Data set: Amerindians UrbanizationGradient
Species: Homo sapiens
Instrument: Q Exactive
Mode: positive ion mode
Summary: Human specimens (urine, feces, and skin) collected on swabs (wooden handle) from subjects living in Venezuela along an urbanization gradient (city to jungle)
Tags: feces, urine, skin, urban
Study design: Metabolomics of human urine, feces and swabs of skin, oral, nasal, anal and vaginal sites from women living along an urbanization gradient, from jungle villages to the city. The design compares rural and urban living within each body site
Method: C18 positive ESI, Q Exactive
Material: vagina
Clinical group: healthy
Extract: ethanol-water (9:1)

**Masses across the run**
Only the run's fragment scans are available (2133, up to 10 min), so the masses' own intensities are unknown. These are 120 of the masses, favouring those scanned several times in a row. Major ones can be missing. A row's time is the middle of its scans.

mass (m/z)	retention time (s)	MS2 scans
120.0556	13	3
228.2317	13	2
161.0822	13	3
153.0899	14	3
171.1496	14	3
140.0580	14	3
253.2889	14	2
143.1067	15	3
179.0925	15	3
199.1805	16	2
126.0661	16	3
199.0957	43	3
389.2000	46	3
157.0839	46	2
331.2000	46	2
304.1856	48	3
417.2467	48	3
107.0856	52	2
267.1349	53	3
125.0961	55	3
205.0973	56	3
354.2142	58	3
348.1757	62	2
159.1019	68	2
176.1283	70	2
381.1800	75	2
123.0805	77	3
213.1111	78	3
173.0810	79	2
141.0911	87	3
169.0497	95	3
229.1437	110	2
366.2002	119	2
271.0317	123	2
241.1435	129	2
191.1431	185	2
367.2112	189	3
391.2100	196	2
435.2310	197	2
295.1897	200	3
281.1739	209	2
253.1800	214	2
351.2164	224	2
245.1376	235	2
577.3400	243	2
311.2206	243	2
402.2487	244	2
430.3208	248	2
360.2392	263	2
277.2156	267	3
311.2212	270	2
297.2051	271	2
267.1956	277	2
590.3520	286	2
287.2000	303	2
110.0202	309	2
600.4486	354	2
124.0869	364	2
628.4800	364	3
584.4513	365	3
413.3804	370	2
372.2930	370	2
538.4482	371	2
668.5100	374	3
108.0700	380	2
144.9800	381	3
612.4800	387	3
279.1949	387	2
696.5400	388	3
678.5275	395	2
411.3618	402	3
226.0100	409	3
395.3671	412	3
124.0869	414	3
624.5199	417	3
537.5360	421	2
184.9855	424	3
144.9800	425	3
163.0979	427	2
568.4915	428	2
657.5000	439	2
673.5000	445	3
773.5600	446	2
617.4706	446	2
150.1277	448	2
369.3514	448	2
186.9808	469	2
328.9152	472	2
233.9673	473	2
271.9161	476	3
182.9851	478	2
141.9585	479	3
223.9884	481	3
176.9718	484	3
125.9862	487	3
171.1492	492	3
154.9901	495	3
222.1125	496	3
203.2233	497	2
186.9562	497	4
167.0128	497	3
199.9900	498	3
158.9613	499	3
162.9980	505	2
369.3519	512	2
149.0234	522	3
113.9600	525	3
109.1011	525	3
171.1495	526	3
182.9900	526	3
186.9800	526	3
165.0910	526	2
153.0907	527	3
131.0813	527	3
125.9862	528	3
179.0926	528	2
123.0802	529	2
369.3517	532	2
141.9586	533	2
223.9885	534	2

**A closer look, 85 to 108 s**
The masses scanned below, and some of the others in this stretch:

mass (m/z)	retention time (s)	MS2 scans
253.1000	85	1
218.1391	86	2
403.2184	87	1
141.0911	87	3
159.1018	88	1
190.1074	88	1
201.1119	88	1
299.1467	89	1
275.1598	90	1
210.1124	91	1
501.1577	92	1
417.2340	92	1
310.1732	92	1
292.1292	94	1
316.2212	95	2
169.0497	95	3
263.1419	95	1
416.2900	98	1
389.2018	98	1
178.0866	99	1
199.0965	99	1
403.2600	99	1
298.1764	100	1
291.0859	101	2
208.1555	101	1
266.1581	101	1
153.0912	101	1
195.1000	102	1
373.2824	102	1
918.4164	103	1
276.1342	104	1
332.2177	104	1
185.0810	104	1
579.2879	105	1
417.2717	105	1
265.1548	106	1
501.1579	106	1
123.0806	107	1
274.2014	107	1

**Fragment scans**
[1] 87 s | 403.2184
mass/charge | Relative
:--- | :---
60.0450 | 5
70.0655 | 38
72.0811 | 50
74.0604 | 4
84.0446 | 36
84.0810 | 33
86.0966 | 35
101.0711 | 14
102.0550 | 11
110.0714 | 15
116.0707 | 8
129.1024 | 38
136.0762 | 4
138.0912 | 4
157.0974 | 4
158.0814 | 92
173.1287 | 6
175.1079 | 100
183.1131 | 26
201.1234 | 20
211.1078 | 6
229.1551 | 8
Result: Likely formula C17H30N4O7 ([M+H]+, ion C17H31N4O7+). (p = 0.77).
Peak formulas, by exact mass: 229.1551: C11H21N2O3+ | 211.1078: C10H15N2O3+ | 201.1234: C9H17N2O3+ | 183.1131: C9H15N2O2+ | 175.1079: C7H15N2O3+ | 173.1287: C8H17N2O2+ | 158.0814: C7H12NO3+ | 138.0912: C8H12NO+ | 136.0762: C8H10NO+ | 129.1024: C6H13N2O+ | 116.0707: C5H10NO2+ | 110.0714: C5H8N3+ | 102.0550: C4H8NO2+ | 101.0711: C4H9N2O+ | 86.0966: C5H12N+ | 84.0810: C5H10N+ | 84.0446: C4H6NO+ | 74.0604: C3H8NO+ | 72.0811: C4H10N+ | 70.0655: C4H8N+ | 60.0450: C2H6NO+

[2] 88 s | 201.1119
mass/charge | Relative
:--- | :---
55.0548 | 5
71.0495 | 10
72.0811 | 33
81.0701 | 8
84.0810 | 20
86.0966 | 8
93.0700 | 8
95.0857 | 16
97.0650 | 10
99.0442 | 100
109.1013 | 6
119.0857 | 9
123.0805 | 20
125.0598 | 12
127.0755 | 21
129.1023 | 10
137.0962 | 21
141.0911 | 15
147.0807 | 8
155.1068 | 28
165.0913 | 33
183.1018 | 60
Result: Neutral losses: H2O to 183.1018, 2 H2O to 165.0913, CH2O2 to 155.1068, CH2O2 + H2O to 137.0962. Small ions: 109.1013 C8H13+, 95.0857 C7H11+, 93.0700 C7H9+, 84.0810 C5H10N+, 81.0701 C6H9+, 72.0811 C4H10N+, 71.0495 C4H7O+, 55.0548 C4H7+. Often a marker: 84.0810 (lysine or pipecolate immonium); isomers are possible.

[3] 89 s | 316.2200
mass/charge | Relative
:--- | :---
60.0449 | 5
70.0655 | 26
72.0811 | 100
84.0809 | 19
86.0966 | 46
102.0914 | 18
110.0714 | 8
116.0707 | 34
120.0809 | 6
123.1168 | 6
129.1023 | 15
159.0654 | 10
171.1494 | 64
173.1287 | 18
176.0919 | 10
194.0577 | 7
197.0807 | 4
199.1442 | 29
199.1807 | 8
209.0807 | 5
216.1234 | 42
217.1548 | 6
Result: Small ions: 116.0707 C5H10NO2+, 86.0966 C5H12N+, 84.0809 C5H10N+, 72.0811 C4H10N+, 70.0655 C4H8N+. Often a marker: 86.0966 (leucine or isoleucine immonium), 84.0809 (lysine or pipecolate immonium), 70.0655 (proline immonium); isomers are possible.

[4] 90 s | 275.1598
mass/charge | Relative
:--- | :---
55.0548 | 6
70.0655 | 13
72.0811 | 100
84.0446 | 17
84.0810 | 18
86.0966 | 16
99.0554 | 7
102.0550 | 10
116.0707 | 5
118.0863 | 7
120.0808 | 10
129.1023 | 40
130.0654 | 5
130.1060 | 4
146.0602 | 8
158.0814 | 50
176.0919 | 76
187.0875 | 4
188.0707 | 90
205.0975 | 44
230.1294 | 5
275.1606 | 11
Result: Likely formula C12H22N2O5 ([M+H]+, ion C12H23N2O5+). (p = 0.90).
Peak formulas, by exact mass: 275.1606: C12H23N2O5+ (precursor) | 205.0975: C11H13N2O2+ | 176.0919: C7H14NO4+ (loss of C5H9NO) | 158.0814: C7H12NO3+ | 146.0602: C9H8NO+ | 130.0654: C9H8N+ | 129.1023: C6H13N2O+ | 120.0808: C8H10N+ | 118.0863: C5H12NO2+ | 116.0707: C5H10NO2+ | 102.0550: C4H8NO2+ | 99.0554: C4H7N2O+ | 86.0966: C5H12N+ | 84.0810: C5H10N+ | 84.0446: C4H6NO+ | 72.0811: C4H10N+ | 70.0655: C4H8N+ | 55.0548: C4H7+
Structure candidates for C12H22N2O5 [M+H]+, most likely first: CCOC(=O)C(CCC(=O)O)NC(=O)C(N)C(C)C (in silico) 11% | something else 89%

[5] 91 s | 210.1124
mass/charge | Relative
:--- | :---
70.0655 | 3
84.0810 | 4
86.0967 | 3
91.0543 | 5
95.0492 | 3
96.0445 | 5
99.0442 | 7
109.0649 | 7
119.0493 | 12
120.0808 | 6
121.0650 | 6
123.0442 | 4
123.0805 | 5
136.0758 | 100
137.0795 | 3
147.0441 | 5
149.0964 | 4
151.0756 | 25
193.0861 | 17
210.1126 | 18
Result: Level 3: C11H15NO3 | [M+H]+ | Tyrosine ethyl ester or isomer | CCOC(=O)C(N)Cc1ccc(O)cc1.
Peak formulas, by exact mass: 210.1126: C11H16NO3+ (precursor) | 193.0861: C11H13O3+ (loss of NH3) | 151.0756: C9H11O2+ (loss of C2H5NO) | 147.0441: C9H7O2+ | 136.0758: C8H10NO+ (loss of C3H6O2) | 123.0442: C7H7O2+ (loss of C4H9NO) | 121.0650: C8H9O+ (loss of C3H7NO2) | 119.0493: C8H7O+ (loss of C3H9NO2) | 91.0543: C7H7+

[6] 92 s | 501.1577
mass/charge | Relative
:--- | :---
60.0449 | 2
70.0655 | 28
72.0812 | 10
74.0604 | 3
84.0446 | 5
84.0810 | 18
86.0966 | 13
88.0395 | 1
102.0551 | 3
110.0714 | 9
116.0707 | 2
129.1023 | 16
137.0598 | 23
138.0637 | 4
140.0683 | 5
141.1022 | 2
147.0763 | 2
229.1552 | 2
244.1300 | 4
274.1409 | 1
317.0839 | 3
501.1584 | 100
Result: Small ions: 147.0763 C5H11N2O3+, 116.0707 C5H10NO2+, 102.0551 C4H8NO2+, 86.0966 C5H12N+, 84.0810 C5H10N+, 84.0446 C4H6NO+, 74.0604 C3H8NO+, 72.0812 C4H10N+, 70.0655 C4H8N+, 60.0449 C2H6NO+. Often a marker: 86.0966 (leucine or isoleucine immonium), 84.0810 (lysine or pipecolate immonium), 84.0446 (glutamate or glutamine fragment); isomers are possible.

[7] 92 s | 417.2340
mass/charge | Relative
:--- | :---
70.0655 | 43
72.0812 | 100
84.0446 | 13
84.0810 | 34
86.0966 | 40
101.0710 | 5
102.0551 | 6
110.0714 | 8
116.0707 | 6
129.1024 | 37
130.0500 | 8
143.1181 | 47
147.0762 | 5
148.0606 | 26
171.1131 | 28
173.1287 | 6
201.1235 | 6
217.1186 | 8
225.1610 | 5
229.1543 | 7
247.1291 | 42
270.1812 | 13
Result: Likely formula C18H32N4O7 ([M+H]+, ion C18H33N4O7+). (p = 0.96).
Peak formulas, by exact mass: 270.1812: C13H24N3O3+ | 247.1291: C10H19N2O5+ | 229.1543: C11H21N2O3+ | 225.1610: C12H21N2O2+ | 217.1186: C9H17N2O4+ | 201.1235: C9H17N2O3+ | 173.1287: C8H17N2O2+ | 171.1131: C8H15N2O2+ | 148.0606: C5H10NO4+ | 147.0762: C5H11N2O3+ | 143.1181: C7H15N2O+ | 130.0500: C5H8NO3+ | 129.1024: C6H13N2O+ | 116.0707: C5H10NO2+ | 110.0714: C5H8N3+ | 102.0551: C4H8NO2+ | 101.0710: C4H9N2O+ | 86.0966: C5H12N+ | 84.0810: C5H10N+ | 84.0446: C4H6NO+ | 72.0812: C4H10N+ | 70.0655: C4H8N+

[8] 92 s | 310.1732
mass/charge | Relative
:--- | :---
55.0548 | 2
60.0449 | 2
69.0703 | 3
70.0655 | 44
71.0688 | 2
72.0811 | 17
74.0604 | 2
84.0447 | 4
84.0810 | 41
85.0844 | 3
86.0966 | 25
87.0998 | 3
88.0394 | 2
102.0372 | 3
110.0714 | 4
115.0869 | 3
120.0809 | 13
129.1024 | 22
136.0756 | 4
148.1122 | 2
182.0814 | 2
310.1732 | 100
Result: Ion formula probably C13H25N3NaO4+. (p = 0.51).
Peak formulas, by exact mass: 310.1732: C13H25N3NaO4+ (precursor) | 182.0814: C9H12NO3+ | 148.1122: C10H14N+ | 136.0756: C8H10NO+ | 129.1024: C6H13N2O+ | 120.0809: C8H10N+ | 115.0869: C5H11N2O+ | 110.0714: C5H8N3+ | 88.0394: C3H6NO2+ | 86.0966: C5H12N+ | 84.0810: C5H10N+ | 84.0447: C4H6NO+ | 74.0604: C3H8NO+ | 72.0811: C4H10N+ | 70.0655: C4H8N+ | 69.0703: C5H9+ | 60.0449: C2H6NO+ | 55.0548: C4H7+

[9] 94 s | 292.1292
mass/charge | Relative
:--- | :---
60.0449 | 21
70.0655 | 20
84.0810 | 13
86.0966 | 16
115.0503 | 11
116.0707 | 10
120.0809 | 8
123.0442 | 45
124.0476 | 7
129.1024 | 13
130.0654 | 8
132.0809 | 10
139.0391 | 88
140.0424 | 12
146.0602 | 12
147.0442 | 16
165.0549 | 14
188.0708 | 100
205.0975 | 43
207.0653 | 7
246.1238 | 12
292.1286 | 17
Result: [M+H]+ of C14H17N3O4; probably NC(CO)C(=O)NC(Cc1c[nH]c2ccccc12)C(=O)O or a near isomer. (p = 0.74). Class: Carboxylic acids and derivatives.
Peak formulas, by exact mass: 292.1286: C14H18N3O4+ (precursor) | 246.1238: C13H16N3O2+ (loss of CH2O2) | 207.0653: C11H11O4+ (loss of C3H7N3) | 205.0975: C11H13N2O2+ (loss of C3H5NO2) | 188.0708: C11H10NO2+ | 165.0549: C9H9O3+ | 147.0442: C9H7O2+ | 146.0602: C9H8NO+ | 139.0391: C7H7O3+ | 132.0809: C9H10N+ | 130.0654: C9H8N+ | 129.1024: C6H13N2O+ | 123.0442: C7H7O2+ | 120.0809: C8H10N+ | 116.0707: C5H10NO2+ | 115.0503: C4H7N2O2+ | 86.0966: C5H12N+ | 84.0810: C5H10N+ | 70.0655: C4H8N+ | 60.0449: C2H6NO+

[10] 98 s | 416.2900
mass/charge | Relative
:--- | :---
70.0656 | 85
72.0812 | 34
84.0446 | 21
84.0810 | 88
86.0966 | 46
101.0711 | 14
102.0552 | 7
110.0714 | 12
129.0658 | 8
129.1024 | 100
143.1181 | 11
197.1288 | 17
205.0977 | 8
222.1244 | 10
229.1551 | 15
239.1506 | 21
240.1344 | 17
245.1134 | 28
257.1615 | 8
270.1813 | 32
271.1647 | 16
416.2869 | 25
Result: Small ions: 143.1181 C7H15N2O+, 129.0658 C5H9N2O2+, 102.0552 C4H8NO2+, 101.0711 C4H9N2O+, 86.0966 C5H12N+, 84.0810 C5H10N+, 84.0446 C4H6NO+, 72.0812 C4H10N+, 70.0656 C4H8N+. Often a marker: 86.0966 (leucine or isoleucine immonium), 84.0810 (lysine or pipecolate immonium), 84.0446 (glutamate or glutamine fragment); isomers are possible. Formula candidates: C24H38N3O3+ 0.40.

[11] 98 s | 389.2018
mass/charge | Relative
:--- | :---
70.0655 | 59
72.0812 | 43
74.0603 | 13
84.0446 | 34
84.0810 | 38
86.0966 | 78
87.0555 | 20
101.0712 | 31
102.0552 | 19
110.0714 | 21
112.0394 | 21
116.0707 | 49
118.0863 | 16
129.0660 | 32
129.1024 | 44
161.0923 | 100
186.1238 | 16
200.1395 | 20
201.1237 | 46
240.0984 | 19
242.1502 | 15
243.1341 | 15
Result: Neutral losses: C8H13NO5 to 186.1238. Small ions: 161.0923 C6H13N2O3+, 129.0660 C5H9N2O2+, 118.0863 C5H12NO2+, 116.0707 C5H10NO2+, 112.0394 C5H6NO2+, 102.0552 C4H8NO2+, 101.0712 C4H9N2O+, 87.0555 C3H7N2O+, 86.0966 C5H12N+, 84.0810 C5H10N+, 84.0446 C4H6NO+, 74.0603 C3H8NO+, 72.0812 C4H10N+, 70.0655 C4H8N+. Often a marker: 86.0966 (leucine or isoleucine immonium), 84.0810 (lysine or pipecolate immonium), 84.0446 (glutamate or glutamine fragment); isomers are possible.

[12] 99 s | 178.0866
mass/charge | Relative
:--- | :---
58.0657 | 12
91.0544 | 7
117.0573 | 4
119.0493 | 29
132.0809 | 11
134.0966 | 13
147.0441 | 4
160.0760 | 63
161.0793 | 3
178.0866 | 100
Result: Likely formula C10H11NO2 ([M+H]+, ion C10H12NO2+). (p = 0.88).
Peak formulas, by exact mass: 178.0866: C10H12NO2+ (precursor) | 160.0760: C10H10NO+ (loss of H2O) | 147.0441: C9H7O2+ (loss of CH5N) | 134.0966: C9H12N+ (loss of CO2) | 132.0809: C9H10N+ (loss of CH2O2) | 119.0493: C8H7O+ (loss of C2H5NO) | 91.0544: C7H7+ (loss of C3H5NO2) | 58.0657: C3H8N+
Structure candidates for C10H11NO2 [M+H]+, most likely first: CN1CC23CC1C=CC2=CC(=O)O3 6% | 3-(methylaminomethyl)-3H-2-benzofuran-1-one, CNCC1OC(=O)c2ccccc21 6% | something else 88%

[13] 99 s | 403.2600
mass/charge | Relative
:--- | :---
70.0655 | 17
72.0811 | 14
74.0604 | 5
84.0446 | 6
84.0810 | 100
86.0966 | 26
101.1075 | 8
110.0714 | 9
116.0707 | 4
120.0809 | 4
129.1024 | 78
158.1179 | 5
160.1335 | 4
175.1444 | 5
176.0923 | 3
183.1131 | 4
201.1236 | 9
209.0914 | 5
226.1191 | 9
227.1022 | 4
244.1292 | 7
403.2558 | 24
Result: Formula candidates: C23H35N2O4+ 0.65. If right, neutral C23H34N2O4, [M+H]+. Assuming C23H35N2O4+: assigned ions: 209.0914 C10H13N2O3+, 201.1236 C9H17N2O3+, 183.1131 C9H15N2O2+, 175.1444 C8H19N2O2+, 160.1335 C8H18NO2+, 158.1179 C8H16NO2+, 129.1024 C6H13N2O+, 120.0809 C8H10N+, 116.0707 C5H10NO2+, 101.1075 C5H13N2+, 86.0966 C5H12N+, 84.0810 C5H10N+, 84.0446 C4H6NO+, 74.0604 C3H8NO+, 72.0811 C4H10N+, 70.0655 C4H8N+.

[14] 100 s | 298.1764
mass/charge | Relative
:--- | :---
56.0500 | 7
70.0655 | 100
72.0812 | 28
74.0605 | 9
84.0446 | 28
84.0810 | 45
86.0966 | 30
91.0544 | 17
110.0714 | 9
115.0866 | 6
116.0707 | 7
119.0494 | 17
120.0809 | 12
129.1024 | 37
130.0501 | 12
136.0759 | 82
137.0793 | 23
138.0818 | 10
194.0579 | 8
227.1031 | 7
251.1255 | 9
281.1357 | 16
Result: Small ions: 130.0501 C5H8NO3+, 120.0809 C8H10N+, 116.0707 C5H10NO2+, 115.0866 C5H11N2O+, 91.0544 C7H7+, 86.0966 C5H12N+, 84.0810 C5H10N+, 84.0446 C4H6NO+, 74.0605 C3H8NO+, 72.0812 C4H10N+, 70.0655 C4H8N+, 56.0500 C3H6N+. Often a marker: 91.0544 (benzyl or tropylium), 86.0966 (leucine or isoleucine immonium), 84.0810 (lysine or pipecolate immonium); isomers are possible. Formula candidates: C14H24N3O4+ 0.49.

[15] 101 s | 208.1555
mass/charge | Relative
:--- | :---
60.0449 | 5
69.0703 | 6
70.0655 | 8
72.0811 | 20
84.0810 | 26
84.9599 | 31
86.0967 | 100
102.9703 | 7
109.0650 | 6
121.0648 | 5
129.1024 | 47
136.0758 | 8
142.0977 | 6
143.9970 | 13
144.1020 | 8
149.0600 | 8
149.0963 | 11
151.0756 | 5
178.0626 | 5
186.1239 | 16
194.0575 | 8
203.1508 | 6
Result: Ion formula probably C9H22NO4+. This spectrum alone may not be enough to confirm it. (p = 0.69).
Peak formulas, by exact mass: 109.0650: C7H9O+ | 69.0703: C5H9+

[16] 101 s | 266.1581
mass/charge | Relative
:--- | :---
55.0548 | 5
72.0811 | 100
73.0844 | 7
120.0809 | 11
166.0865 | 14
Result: [M+H]+ of C14H20N2O3; a weak lead is Valylphenylalanine, CC(C)C(N)C(=O)NC(Cc1ccccc1)C(=O)O or something close to it. (p = 0.69) Class: Carboxylic acids and derivatives. The selected precursor is its M+1 isotope peak.

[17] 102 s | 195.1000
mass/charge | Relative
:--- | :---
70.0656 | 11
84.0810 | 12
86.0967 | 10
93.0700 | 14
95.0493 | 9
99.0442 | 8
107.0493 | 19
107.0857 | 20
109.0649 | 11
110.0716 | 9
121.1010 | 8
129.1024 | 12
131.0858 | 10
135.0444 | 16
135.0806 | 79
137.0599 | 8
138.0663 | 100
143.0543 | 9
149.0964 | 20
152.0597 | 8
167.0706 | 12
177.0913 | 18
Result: Small ions: 149.0964 C10H13O+, 131.0858 C10H11+, 107.0857 C8H11+, 93.0700 C7H9+, 86.0967 C5H12N+, 84.0810 C5H10N+, 70.0656 C4H8N+.

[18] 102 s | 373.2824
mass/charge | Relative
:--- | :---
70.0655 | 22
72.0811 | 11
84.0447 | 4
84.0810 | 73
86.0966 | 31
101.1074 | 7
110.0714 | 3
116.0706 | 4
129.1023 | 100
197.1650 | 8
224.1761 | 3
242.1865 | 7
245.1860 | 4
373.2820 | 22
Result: [M+H]+ of C18H36N4O4; a weak lead is Lys-Ile-Leu, CCC(C)C(NC(=O)C(N)CCCCN)C(=O)NC(CC(C)C)C(=O)O or something close to it. (p = 0.52).
Peak formulas, by exact mass: 373.2820: C18H37N4O4+ (precursor) | 245.1860: C12H25N2O3+ | 242.1865: C12H24N3O2+ | 197.1650: C11H21N2O+ | 129.1023: C6H13N2O+ | 101.1074: C5H13N2+ | 86.0966: C5H12N+ | 84.0810: C5H10N+ | 72.0811: C4H10N+ | 70.0655: C4H8N+

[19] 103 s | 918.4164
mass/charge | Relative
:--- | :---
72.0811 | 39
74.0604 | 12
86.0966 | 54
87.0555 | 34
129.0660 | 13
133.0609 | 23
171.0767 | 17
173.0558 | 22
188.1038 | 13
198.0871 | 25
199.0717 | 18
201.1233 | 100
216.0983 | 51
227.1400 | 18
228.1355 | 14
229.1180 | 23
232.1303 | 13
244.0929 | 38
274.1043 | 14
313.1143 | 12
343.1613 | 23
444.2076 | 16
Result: Small ions: 173.0558 C6H9N2O4+, 129.0660 C5H9N2O2+, 87.0555 C3H7N2O+, 86.0966 C5H12N+, 74.0604 C3H8NO+, 72.0811 C4H10N+. Often a marker: 86.0966 (leucine or isoleucine immonium); isomers are possible.

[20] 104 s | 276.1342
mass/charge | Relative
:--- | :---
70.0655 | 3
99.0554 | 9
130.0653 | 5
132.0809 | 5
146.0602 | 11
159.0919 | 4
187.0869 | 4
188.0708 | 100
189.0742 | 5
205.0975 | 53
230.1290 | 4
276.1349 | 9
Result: Ion formula C14H18N3O3+; adduct and structure open. (p = 1.00). Class: Carboxylic acids and derivatives.
Peak formulas, by exact mass: 276.1349: C14H18N3O3+ (precursor) | 230.1290: C13H16N3O+ (loss of CH2O2) | 205.0975: C11H13N2O2+ (loss of C3H5NO) | 188.0708: C11H10NO2+ (loss of C3H8N2O) | 159.0919: C10H11N2+ | 146.0602: C9H8NO+ | 132.0809: C9H10N+ | 130.0653: C9H8N+ | 99.0554: C4H7N2O+

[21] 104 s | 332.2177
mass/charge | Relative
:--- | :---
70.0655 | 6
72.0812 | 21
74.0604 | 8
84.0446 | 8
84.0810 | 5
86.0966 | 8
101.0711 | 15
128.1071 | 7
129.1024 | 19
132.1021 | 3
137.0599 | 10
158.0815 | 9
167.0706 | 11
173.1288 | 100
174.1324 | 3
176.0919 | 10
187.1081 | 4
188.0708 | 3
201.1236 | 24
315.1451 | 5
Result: Likely formula C15H29N3O5 ([M+H]+, ion C15H30N3O5+). (p = 0.94).
Peak formulas, by exact mass: 201.1236: C9H17N2O3+ | 176.0919: C7H14NO4+ | 173.1288: C8H17N2O2+ | 167.0706: C9H11O3+ | 158.0815: C7H12NO3+ | 137.0599: C8H9O2+ | 129.1024: C6H13N2O+ | 128.1071: C7H14NO+ | 101.0711: C4H9N2O+ | 86.0966: C5H12N+ | 84.0810: C5H10N+ | 84.0446: C4H6NO+ | 74.0604: C3H8NO+ | 72.0812: C4H10N+ | 70.0655: C4H8N+
Structure candidates for C15H29N3O5 [M+H]+, most likely first: Thr-Val-Leu, CC(C)CC(NC(=O)C(NC(=O)C(N)C(C)O)C(C)C)C(=O)O 20% | Thr-Val-Ile, CCC(C)C(NC(=O)C(NC(=O)C(N)C(C)O)C(C)C)C(=O)O 14% | something else 66%

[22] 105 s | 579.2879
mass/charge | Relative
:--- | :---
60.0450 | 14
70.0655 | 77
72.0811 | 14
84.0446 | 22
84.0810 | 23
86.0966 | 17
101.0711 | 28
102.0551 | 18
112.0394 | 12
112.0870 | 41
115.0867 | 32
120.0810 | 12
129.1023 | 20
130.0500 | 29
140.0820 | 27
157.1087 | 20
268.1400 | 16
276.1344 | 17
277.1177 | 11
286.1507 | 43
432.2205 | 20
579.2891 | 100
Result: Likely formula C25H38N8O8 ([M+H]+, ion C25H39N8O8+). (p = 0.98). Class: Polypeptides.
Peak formulas, by exact mass: 579.2891: C25H39N8O8+ (precursor) | 432.2205: C16H30N7O7+ | 277.1177: C14H17N2O4+ | 276.1344: C14H18N3O3+ | 157.1087: C6H13N4O+ | 140.0820: C6H10N3O+ | 130.0500: C5H8NO3+ | 129.1023: C6H13N2O+ | 120.0810: C8H10N+ | 115.0867: C5H11N2O+ | 112.0870: C5H10N3+ | 112.0394: C5H6NO2+ | 102.0551: C4H8NO2+ | 101.0711: C4H9N2O+ | 86.0966: C5H12N+ | 84.0810: C5H10N+ | 84.0446: C4H6NO+ | 72.0811: C4H10N+ | 70.0655: C4H8N+ | 60.0450: C2H6NO+
Structure candidates for C25H38N8O8 [M+H]+, most likely first: CC(=O)NC(CO)C(=O)NC(CCCNC(=N)N)C(=O)NC(CCC(N)=O)C(=O)NC(Cc1ccccc1)C(=O)O (in silico) 19% | something else 81%

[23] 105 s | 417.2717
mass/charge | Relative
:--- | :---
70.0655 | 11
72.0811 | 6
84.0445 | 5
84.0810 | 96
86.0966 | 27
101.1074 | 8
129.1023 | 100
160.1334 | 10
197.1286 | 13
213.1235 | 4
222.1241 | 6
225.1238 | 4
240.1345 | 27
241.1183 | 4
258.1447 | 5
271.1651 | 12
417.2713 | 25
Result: Likely formula C19H36N4O6 ([M+H]+, ion C19H37N4O6+). (p = 0.93). Class: Polypeptides.
Peak formulas, by exact mass: 417.2713: C19H37N4O6+ (precursor) | 271.1651: C13H23N2O4+ | 258.1447: C11H20N3O4+ | 240.1345: C11H18N3O3+ | 222.1241: C11H16N3O2+ | 197.1286: C10H17N2O2+ | 160.1334: C8H18NO2+ | 129.1023: C6H13N2O+ | 101.1074: C5H13N2+ | 86.0966: C5H12N+ | 84.0810: C5H10N+ | 84.0445: C4H6NO+ | 72.0811: C4H10N+ | 70.0655: C4H8N+

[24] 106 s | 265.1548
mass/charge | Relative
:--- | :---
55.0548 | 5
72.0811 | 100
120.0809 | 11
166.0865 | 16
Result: [M+H]+ of C14H20N2O3; probably Valylphenylalanine, CC(C)C(N)C(=O)NC(Cc1ccccc1)C(=O)O or a near isomer. (p = 0.77).
Peak formulas, by exact mass: 166.0865: C9H12NO2+ (loss of C5H9NO) | 120.0809: C8H10N+ | 72.0811: C4H10N+ | 55.0548: C4H7+

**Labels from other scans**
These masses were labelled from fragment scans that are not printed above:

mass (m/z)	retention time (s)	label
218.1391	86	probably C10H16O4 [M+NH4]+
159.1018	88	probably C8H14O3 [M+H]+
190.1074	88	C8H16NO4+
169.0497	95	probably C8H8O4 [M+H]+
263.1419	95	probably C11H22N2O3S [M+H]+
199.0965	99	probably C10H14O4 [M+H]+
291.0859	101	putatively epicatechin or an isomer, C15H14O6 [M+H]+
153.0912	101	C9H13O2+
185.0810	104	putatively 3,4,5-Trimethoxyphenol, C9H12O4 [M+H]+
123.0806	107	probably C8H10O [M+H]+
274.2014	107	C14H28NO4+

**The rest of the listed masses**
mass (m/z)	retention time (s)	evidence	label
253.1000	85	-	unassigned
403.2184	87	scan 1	probably C17H30N4O7 [M+H]+
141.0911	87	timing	probably [M+H-H2O]+ of the molecule that gives 159.1018 (C8H14O3)
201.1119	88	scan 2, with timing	probably [M+H]+ of the molecule that gives 218.1391 (C10H16O4)
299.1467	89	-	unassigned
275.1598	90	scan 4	probably C12H22N2O5 [M+H]+
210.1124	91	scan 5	tentatively Tyrosine ethyl ester or an isomer, C11H15NO3 [M+H]+
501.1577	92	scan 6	unassigned
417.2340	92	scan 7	probably C18H32N4O7 [M+H]+
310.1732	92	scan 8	tentatively C13H25N3NaO4+
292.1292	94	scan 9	likely NC(CO)C(=O)NC(Cc1c[nH]c2ccccc12)C(=O)O or an isomer, C14H17N3O4 [M+H]+
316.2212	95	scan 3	unassigned
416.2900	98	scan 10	unassigned
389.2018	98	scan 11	unassigned
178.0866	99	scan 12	probably C10H11NO2 [M+H]+
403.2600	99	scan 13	unassigned
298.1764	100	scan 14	unassigned
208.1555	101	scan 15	tentatively C9H22NO4+
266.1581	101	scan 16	perhaps an isotope peak of C14H21N2O3+
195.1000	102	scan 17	unassigned
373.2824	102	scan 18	tentatively Lys-Ile-Leu or an isomer, C18H36N4O4 [M+H]+
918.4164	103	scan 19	unassigned
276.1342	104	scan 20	C14H18N3O3+
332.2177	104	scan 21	probably C15H29N3O5 [M+H]+
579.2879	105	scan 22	probably C25H38N8O8 [M+H]+
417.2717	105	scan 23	probably C19H36N4O6 [M+H]+
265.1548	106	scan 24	likely Valylphenylalanine or an isomer, C14H20N2O3 [M+H]+
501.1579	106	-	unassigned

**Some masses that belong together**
- At 86 s, 2 masses probably come from one molecule, C10H16O4: 218.1391 [M+NH4]+ and 201.1119 [M+H]+.
- At 88 s, 2 masses probably come from one molecule, C8H14O3: 159.1018 [M+H]+ and 141.0911 [M+H-H2O]+.